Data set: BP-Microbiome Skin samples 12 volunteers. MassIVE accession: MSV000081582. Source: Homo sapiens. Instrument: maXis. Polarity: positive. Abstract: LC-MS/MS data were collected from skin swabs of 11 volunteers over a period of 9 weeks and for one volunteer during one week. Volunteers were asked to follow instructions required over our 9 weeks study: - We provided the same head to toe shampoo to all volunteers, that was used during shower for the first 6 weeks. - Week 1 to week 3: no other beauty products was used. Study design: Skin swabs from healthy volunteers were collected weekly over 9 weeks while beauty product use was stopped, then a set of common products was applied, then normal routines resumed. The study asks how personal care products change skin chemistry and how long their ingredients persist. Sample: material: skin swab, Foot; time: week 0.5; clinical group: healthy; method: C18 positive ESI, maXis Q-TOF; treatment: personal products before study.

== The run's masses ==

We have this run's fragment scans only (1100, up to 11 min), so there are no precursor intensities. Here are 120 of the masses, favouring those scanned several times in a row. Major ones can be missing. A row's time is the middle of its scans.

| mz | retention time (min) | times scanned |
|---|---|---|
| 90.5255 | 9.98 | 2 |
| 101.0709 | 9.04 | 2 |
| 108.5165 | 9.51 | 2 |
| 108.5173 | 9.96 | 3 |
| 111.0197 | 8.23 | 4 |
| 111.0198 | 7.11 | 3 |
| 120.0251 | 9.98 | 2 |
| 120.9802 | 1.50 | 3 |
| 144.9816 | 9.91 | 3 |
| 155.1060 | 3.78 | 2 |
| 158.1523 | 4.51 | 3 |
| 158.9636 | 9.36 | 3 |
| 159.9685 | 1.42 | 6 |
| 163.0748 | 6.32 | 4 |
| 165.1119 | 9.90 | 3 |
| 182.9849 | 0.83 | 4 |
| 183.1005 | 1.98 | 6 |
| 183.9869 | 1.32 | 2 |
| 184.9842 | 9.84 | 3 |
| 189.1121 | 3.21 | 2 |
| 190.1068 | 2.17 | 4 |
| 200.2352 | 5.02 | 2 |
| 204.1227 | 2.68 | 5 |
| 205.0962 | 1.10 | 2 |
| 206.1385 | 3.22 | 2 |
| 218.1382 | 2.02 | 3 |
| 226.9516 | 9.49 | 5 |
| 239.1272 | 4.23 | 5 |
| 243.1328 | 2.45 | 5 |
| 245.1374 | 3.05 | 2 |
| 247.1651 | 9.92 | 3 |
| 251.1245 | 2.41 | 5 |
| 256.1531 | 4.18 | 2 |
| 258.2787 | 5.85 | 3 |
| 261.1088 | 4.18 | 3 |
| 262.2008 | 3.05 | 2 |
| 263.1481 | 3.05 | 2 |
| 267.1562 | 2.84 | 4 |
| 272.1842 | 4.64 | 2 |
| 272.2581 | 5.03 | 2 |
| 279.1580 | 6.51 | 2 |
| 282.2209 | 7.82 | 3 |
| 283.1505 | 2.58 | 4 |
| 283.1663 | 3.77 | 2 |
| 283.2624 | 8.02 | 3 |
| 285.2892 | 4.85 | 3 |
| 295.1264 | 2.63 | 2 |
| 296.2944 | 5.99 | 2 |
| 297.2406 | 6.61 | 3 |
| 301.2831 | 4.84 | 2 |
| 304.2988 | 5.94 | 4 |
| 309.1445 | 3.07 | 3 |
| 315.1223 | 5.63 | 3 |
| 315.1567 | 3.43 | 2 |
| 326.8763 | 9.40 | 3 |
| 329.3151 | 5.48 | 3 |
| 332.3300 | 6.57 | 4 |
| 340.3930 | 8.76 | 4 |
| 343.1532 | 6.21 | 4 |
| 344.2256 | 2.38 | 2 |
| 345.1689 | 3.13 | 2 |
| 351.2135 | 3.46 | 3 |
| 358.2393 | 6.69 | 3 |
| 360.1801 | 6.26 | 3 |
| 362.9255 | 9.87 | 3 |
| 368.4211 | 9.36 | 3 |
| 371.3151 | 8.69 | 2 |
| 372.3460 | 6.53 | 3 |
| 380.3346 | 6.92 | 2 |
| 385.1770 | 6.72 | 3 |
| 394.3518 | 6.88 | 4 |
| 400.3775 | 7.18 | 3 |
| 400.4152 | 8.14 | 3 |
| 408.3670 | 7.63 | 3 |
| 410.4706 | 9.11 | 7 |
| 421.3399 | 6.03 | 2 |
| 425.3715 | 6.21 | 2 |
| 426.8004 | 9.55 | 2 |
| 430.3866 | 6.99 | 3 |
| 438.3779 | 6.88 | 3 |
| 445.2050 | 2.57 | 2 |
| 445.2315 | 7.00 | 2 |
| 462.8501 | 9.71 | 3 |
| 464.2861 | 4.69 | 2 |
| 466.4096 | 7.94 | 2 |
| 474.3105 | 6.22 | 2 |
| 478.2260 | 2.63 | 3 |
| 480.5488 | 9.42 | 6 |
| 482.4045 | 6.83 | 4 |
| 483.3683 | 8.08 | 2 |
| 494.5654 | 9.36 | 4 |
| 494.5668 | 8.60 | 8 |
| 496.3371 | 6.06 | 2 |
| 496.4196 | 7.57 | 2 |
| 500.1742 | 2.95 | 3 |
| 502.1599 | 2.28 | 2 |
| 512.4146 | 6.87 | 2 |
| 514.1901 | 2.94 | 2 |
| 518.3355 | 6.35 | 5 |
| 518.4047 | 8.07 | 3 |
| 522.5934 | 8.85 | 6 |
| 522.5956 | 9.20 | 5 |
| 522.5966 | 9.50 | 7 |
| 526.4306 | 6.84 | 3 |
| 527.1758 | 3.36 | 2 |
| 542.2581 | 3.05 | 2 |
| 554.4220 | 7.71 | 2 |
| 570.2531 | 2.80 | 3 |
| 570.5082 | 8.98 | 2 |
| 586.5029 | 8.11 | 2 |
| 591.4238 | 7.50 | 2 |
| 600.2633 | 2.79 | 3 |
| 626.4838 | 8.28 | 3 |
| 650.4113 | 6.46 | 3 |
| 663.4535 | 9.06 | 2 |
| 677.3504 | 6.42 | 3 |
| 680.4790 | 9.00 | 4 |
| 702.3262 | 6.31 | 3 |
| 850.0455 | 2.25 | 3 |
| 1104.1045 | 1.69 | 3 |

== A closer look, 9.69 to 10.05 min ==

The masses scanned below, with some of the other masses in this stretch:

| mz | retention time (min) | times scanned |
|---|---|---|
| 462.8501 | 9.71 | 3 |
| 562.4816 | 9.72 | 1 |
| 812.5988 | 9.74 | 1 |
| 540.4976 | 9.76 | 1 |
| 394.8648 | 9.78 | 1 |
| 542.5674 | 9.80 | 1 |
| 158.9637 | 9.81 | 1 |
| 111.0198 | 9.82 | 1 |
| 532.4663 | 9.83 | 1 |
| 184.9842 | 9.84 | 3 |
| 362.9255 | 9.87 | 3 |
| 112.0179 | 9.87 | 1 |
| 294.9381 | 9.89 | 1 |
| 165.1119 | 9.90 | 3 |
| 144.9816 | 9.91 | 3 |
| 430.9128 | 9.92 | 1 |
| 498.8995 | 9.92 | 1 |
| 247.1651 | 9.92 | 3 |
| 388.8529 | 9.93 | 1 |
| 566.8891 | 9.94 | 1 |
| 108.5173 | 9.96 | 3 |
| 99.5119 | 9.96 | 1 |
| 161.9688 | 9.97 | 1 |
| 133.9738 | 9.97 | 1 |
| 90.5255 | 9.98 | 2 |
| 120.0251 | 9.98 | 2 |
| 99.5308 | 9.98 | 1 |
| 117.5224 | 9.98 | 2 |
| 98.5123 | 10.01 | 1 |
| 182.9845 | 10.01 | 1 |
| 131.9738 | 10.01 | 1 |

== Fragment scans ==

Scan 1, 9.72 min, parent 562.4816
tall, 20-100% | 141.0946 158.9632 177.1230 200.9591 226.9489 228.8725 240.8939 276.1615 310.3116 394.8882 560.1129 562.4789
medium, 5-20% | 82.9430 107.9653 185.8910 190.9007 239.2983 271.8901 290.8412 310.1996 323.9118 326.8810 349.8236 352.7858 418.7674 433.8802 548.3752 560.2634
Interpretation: The ion is C33H65NNaO4+. This ion alone may not settle the call. Much of the strong signal is not assigned to this ion.

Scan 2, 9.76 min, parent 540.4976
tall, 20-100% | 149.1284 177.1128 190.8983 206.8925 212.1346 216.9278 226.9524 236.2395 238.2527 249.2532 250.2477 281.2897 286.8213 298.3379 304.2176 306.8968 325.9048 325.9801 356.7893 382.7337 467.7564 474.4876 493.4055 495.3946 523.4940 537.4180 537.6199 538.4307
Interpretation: Best ion formula, uncertain: C33H66NO4+. Much of the strong signal is not assigned to this ion.

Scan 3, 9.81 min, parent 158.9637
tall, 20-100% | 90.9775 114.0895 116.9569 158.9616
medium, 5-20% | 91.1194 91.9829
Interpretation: Likely salt cluster ion. A better scan would help confirm this.

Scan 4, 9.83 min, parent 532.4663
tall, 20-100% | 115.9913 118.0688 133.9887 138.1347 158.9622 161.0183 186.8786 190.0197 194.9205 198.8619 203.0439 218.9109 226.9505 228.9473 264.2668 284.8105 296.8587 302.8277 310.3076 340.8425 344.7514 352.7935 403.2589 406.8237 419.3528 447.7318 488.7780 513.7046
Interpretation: Best ion formula, uncertain: C32H63NNaO3+. This ion alone may not settle the call. Much of the strong signal is not assigned to this ion.

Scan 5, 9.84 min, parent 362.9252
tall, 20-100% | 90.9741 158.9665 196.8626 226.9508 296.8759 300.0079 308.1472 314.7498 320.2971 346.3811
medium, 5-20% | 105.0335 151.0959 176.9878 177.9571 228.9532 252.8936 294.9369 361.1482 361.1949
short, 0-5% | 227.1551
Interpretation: Likely salt cluster ion. A better scan would help confirm this.

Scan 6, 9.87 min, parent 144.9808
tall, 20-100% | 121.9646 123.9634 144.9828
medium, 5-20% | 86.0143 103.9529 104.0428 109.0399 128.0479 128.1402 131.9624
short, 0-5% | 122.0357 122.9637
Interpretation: Likely inorganic or metal-containing ion. A better scan would help confirm this.

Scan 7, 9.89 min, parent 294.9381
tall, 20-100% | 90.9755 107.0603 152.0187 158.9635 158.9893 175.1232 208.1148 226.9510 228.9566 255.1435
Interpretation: Likely salt cluster ion.

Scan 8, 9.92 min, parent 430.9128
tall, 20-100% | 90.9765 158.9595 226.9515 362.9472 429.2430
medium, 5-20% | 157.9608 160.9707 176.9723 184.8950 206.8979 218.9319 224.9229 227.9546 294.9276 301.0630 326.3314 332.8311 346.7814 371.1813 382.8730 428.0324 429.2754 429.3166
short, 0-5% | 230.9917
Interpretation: Likely salt cluster ion. A better scan would help confirm this.

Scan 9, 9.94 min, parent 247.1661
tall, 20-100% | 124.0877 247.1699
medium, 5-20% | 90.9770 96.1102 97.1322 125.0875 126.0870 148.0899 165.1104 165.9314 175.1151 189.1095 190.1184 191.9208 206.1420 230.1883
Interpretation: Best ion formula, uncertain: C12H19N6+. A better scan would help confirm this.

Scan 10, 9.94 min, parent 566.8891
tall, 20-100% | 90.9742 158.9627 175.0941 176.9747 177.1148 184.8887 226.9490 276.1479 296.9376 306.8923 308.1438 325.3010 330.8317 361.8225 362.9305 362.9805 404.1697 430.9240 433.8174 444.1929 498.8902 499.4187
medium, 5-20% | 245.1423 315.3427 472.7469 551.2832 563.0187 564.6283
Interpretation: Likely salt cluster ion. A better scan would help confirm this.

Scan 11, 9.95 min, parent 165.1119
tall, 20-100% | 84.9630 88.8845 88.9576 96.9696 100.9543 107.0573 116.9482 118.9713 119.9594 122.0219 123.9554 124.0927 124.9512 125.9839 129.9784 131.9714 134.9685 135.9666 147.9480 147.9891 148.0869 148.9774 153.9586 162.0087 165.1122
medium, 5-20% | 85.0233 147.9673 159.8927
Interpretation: Best ion formula, uncertain: C8H13N4+. A better scan would help confirm this. Much of the strong signal is not assigned to this ion.

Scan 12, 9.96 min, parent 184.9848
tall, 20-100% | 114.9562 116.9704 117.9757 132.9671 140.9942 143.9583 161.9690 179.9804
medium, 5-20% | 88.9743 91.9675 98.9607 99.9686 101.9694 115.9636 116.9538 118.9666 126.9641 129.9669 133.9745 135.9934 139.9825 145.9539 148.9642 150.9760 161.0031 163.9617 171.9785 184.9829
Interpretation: Likely inorganic or metal-containing ion. A better scan would help confirm this.

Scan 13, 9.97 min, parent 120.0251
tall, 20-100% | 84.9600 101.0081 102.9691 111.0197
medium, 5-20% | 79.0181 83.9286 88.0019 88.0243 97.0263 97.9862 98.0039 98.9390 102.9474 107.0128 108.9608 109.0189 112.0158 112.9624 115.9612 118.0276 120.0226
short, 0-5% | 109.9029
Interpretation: Likely inorganic or metal-containing ion. A better scan would help confirm this.

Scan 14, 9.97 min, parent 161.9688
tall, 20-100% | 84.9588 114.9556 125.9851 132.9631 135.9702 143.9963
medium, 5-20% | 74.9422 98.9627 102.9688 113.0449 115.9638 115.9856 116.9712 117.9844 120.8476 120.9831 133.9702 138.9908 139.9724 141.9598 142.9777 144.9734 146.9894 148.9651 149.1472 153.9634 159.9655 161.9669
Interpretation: Likely inorganic or metal-containing ion.

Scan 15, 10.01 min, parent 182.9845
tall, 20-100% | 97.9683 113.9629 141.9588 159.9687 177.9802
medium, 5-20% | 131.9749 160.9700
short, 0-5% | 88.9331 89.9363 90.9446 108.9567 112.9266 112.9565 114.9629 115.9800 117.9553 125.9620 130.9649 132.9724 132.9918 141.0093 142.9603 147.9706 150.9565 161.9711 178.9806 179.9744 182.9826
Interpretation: Likely inorganic or metal-containing ion.

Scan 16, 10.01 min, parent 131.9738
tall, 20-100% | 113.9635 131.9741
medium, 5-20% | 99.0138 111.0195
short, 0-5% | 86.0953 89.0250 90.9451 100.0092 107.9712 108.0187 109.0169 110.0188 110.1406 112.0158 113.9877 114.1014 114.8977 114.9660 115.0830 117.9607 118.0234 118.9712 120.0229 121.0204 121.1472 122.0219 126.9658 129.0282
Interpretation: Likely inorganic or metal-containing ion.

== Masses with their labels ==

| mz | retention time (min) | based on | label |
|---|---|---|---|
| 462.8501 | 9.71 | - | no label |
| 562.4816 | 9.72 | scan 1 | probably C33H65NNaO4+ (the spectrum may be mixed) |
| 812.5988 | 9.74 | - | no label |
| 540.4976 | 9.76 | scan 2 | tentatively C33H66NO4+ (the spectrum may be mixed) |
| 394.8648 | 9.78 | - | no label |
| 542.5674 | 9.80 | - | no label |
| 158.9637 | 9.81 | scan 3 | probably a salt cluster ion |
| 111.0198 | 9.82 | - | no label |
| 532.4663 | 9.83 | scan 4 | tentatively C32H63NNaO3+ (the spectrum may be mixed) |
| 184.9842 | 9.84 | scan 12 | probably an inorganic or metal-containing ion |
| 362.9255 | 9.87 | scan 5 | probably a salt cluster ion |
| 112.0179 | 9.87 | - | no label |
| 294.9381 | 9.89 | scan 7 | probably a salt cluster ion |
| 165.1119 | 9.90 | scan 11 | tentatively C8H13N4+ (the spectrum may be mixed) |
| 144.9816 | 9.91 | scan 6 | probably an inorganic or metal-containing ion |
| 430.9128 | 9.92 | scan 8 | probably a salt cluster ion |
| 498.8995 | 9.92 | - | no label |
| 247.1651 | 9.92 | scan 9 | tentatively C12H19N6+ |
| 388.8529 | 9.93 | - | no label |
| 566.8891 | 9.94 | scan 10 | probably a salt cluster ion |
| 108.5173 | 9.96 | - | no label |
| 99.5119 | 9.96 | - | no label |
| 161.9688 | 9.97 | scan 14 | probably an inorganic or metal-containing ion |
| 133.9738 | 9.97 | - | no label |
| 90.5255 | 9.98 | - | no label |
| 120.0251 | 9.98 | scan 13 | probably an inorganic or metal-containing ion |
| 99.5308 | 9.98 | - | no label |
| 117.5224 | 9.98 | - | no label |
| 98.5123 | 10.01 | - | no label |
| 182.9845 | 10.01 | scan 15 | probably an inorganic or metal-containing ion |
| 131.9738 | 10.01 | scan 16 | probably an inorganic or metal-containing ion |